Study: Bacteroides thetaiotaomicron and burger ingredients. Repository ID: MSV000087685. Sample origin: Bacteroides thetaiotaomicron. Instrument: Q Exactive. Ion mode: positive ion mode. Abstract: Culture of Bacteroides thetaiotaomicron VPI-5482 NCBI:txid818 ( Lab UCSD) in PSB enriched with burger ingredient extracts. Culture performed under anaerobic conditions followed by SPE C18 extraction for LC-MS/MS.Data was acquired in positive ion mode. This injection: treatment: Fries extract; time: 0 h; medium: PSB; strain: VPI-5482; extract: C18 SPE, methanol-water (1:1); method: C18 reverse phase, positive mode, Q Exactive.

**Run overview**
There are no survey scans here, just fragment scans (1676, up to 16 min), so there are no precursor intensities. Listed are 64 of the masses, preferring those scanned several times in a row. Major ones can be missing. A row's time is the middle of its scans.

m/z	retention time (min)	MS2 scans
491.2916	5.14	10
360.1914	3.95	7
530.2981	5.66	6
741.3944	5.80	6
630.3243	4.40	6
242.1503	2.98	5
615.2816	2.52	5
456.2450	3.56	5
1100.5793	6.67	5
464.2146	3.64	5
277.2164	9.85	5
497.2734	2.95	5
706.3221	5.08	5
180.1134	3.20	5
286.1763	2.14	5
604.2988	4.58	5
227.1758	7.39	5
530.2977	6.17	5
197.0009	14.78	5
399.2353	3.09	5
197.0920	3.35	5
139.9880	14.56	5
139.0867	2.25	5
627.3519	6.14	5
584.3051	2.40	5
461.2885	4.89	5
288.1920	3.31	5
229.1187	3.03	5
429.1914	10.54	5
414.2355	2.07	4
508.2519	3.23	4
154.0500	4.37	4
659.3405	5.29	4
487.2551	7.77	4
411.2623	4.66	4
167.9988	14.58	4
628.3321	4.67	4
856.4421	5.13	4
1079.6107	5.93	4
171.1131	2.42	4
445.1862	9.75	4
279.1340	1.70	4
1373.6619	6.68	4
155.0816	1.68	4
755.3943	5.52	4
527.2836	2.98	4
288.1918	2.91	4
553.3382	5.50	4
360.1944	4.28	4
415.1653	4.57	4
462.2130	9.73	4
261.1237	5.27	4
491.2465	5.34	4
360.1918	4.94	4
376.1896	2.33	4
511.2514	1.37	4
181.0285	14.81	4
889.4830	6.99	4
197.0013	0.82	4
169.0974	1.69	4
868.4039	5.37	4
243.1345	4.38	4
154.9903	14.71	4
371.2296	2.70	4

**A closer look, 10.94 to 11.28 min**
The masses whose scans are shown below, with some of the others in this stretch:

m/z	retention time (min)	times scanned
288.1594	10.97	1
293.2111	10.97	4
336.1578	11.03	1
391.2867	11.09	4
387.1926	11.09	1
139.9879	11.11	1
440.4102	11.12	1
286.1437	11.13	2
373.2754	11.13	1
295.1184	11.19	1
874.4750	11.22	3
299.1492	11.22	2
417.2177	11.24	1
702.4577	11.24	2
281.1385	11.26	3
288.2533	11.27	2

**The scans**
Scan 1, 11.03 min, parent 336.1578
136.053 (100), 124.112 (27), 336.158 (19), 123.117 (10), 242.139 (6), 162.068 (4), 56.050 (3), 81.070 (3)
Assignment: Best ion formula, uncertain: C15H27ClNO5+. Estimated probability 0.50.
Possible structures for C15H26ClNO5 [M+H]+ (probability):
- CC1(C)CC(OC(=O)CCC(=O)O)CC(C)(C)N1OCCCl (in silico) 0.15
- other 0.85
Annotated peaks:
- 123.117 C9H15+
- 124.112 C8H14N+
- 136.053 C5H11ClNO+
- 242.139 C12H20NO4+ (loss of C3H7ClO)
- 336.158 C15H27ClNO5+ (precursor)

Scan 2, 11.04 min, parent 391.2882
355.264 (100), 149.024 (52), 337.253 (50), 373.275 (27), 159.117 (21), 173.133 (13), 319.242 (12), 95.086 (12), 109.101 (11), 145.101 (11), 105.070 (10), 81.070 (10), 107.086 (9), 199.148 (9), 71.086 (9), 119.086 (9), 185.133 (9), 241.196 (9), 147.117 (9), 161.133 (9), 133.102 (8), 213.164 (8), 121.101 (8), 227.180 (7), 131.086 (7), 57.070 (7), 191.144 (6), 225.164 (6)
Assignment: By mass alone: 173.133 C13H17+, 161.133 C12H17+, 159.117 C12H15+, 147.117 C11H15+, 145.101 C11H13+, 133.102 C10H13+, 131.086 C10H11+, 121.101 C9H13+, 119.086 C9H11+, 109.101 C8H13+, 107.086 C8H11+, 105.070 C8H9+, 95.086 C7H11+, 81.070 C6H9+, 71.086 C5H11+, 57.070 C4H9+.

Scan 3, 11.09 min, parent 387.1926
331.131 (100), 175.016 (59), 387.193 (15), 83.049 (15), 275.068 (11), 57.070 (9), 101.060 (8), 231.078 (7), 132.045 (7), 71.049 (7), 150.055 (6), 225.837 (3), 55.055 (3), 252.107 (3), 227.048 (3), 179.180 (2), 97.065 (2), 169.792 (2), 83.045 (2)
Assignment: Best ion formula, uncertain: C21H27N2O5+.

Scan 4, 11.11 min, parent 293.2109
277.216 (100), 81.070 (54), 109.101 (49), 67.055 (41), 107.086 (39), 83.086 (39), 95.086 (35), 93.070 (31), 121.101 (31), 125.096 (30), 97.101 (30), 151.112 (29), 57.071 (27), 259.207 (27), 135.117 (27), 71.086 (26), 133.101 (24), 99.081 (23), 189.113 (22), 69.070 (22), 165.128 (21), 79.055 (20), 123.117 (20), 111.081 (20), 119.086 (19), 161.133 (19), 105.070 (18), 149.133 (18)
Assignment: Ion formula C18H29O3+; adduct and structure open. Estimated probability 1.00.
Annotated peaks:
- 57.071 C4H9+
- 67.055 C5H7+
- 69.070 C5H9+
- 71.086 C5H11+
- 79.055 C6H7+
- 81.070 C6H9+
- 83.086 C6H11+
- 93.070 C7H9+
- 95.086 C7H11+ (loss of C11H18O3)
- 97.101 C7H13+ (loss of C11H16O3)
- 99.081 C6H11O+ (loss of C12H18O2)
- 105.070 C8H9+ (loss of C10H20O3)
- 107.086 C8H11+ (loss of C10H18O3)
- 109.101 C8H13+ (loss of C10H16O3)
- 111.081 C7H11O+ (loss of C11H18O2)
- 119.086 C9H11+ (loss of C9H18O3)
- 121.101 C9H13+ (loss of C9H16O3)
- 123.117 C9H15+ (loss of C9H14O3)
- 125.096 C8H13O+ (loss of C10H16O2)
- 133.101 C10H13+ (loss of C8H16O3)
- 135.117 C10H15+ (loss of C8H14O3)
- 149.133 C11H17+ (loss of C7H12O3)
- 151.112 C10H15O+ (loss of C8H14O2)
- 161.133 C12H17+ (loss of C6H12O3)
- 165.128 C11H17O+ (loss of C7H12O2)

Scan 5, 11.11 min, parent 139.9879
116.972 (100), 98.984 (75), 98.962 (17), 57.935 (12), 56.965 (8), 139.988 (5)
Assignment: Reads as inorganic or metal-containing ion. Estimated probability 0.80.

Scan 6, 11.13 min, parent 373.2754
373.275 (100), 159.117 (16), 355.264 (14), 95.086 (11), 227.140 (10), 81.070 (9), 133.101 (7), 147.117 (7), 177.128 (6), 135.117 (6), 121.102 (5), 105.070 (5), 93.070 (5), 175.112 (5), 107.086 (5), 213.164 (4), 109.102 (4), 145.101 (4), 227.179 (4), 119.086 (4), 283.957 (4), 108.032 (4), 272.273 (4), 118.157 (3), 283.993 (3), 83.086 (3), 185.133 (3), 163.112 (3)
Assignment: Best ion formula, uncertain: C24H37O3+. Estimated probability 0.84. Class: Steroids and steroid derivatives.
Annotated peaks:
- 81.070 C6H9+
- 83.086 C6H11+
- 93.070 C7H9+
- 95.086 C7H11+
- 105.070 C8H9+
- 107.086 C8H11+
- 109.102 C8H13+
- 119.086 C9H11+
- 121.102 C9H13+
- 133.101 C10H13+
- 135.117 C10H15+
- 145.101 C11H13+
- 147.117 C11H15+
- 159.117 C12H15+
- 163.112 C11H15O+
- 175.112 C12H15O+ (loss of C12H22O2)
- 177.128 C12H17O+ (loss of C12H20O2)
- 185.133 C14H17+ (loss of C10H20O3)
- 213.164 C16H21+ (loss of C8H16O3)
- 227.179 C17H23+ (loss of C7H14O3)
- 355.264 C24H35O2+ (loss of H2O)
- 373.275 C24H37O3+ (precursor)

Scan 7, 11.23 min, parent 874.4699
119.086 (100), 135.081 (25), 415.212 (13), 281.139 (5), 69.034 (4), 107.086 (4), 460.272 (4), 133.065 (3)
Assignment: By mass alone: 135.081 C9H11O+, 119.086 C9H11+.

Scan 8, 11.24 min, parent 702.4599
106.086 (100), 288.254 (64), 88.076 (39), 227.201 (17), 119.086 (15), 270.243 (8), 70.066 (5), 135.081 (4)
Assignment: Formula candidates: C40H64NO9+, score 0.36. By mass alone: 119.086 C9H11+, 106.086 C4H12NO2+, 88.076 C4H10NO+, 70.066 C4H8N+.

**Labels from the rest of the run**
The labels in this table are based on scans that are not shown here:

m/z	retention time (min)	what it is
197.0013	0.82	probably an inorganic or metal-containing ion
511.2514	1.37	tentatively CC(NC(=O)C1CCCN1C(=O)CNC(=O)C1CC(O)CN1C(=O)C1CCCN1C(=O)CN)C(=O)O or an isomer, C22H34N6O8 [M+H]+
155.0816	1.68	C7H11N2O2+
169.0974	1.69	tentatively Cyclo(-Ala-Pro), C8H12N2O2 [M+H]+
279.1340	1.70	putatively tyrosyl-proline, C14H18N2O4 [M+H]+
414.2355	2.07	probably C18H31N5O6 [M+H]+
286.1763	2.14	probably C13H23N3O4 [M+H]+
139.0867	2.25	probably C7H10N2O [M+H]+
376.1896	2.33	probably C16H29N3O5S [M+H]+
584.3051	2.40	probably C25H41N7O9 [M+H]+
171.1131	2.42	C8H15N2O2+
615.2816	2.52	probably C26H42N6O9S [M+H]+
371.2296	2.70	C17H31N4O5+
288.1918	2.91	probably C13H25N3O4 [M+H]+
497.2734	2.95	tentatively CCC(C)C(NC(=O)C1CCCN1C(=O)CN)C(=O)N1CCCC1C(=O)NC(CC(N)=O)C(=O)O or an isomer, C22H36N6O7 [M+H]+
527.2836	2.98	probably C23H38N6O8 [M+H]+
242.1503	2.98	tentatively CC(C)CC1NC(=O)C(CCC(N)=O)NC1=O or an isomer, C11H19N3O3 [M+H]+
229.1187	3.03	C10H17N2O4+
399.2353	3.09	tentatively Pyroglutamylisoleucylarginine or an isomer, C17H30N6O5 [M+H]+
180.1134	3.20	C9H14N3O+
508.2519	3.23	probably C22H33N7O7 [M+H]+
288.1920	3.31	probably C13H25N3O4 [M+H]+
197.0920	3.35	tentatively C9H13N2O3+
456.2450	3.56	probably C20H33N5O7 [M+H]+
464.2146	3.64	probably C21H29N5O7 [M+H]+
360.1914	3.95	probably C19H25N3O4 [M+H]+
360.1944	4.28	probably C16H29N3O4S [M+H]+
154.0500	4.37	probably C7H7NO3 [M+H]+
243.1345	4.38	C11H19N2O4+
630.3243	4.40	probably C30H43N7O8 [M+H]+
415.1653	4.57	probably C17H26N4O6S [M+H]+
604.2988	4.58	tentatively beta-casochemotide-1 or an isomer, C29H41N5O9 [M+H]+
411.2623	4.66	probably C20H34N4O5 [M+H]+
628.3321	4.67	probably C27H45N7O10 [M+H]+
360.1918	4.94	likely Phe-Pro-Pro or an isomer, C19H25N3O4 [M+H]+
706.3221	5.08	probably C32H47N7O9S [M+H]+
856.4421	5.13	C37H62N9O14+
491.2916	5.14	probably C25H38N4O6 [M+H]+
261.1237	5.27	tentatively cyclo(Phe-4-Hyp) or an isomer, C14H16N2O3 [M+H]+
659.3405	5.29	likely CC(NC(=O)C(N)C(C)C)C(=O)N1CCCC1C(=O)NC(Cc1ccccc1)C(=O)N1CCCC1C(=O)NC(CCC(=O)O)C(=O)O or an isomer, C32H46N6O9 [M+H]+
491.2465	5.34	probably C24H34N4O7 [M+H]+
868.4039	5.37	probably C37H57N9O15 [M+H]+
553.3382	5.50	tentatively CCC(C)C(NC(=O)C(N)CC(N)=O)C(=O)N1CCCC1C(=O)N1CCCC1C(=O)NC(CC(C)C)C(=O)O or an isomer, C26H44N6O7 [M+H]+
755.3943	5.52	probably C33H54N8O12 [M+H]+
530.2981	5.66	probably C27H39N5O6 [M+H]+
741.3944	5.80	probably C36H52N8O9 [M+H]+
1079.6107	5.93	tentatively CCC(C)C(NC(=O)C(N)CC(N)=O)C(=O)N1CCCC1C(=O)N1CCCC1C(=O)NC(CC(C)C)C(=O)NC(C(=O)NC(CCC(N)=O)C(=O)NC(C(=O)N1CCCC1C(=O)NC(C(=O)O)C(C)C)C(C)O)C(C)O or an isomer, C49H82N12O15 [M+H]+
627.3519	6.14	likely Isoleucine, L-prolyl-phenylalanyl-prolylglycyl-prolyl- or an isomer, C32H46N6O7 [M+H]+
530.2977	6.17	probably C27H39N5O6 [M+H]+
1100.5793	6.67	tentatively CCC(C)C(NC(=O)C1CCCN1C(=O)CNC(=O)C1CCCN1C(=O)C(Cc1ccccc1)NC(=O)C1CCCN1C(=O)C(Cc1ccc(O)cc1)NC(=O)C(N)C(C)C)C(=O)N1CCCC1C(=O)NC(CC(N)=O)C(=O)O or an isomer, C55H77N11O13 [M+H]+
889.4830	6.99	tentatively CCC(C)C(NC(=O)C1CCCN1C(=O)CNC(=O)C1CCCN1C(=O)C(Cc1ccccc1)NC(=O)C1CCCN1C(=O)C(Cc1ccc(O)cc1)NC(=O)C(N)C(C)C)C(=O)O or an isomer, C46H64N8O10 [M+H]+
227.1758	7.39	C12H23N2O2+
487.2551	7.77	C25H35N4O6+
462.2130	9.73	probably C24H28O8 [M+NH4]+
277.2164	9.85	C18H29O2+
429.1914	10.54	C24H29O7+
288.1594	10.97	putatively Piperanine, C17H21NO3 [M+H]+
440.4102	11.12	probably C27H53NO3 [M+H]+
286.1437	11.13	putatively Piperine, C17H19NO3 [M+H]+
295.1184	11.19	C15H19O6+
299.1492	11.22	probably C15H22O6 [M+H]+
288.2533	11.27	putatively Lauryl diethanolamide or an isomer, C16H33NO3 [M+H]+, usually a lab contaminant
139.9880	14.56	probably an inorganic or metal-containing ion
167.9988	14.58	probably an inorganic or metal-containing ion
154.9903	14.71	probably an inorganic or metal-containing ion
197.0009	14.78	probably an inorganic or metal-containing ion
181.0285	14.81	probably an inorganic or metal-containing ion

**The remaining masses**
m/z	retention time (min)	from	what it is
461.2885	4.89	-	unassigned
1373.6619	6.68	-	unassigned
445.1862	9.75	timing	probably [M+H]+ of the molecule that gives 462.2130 (C24H28O8)
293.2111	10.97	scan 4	C18H29O3+
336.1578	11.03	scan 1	tentatively C15H27ClNO5+
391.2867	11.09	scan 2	unassigned
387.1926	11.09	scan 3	tentatively C21H27N2O5+
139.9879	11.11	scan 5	probably an inorganic or metal-containing ion
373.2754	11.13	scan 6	tentatively C24H37O3+
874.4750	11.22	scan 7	unassigned
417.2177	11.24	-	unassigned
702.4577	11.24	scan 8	unassigned
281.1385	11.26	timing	probably [M+H-H2O]+ of the molecule that gives 299.1492 (C15H22O6)

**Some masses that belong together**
- At 9.73 min, 2 masses probably come from one molecule, C24H28O8: 462.2130 [M+NH4]+ and 445.1862 [M+H]+.
- At 11.22 min, 2 masses probably come from one molecule, C15H22O6: 299.1492 [M+H]+ and 281.1385 [M+H-H2O]+.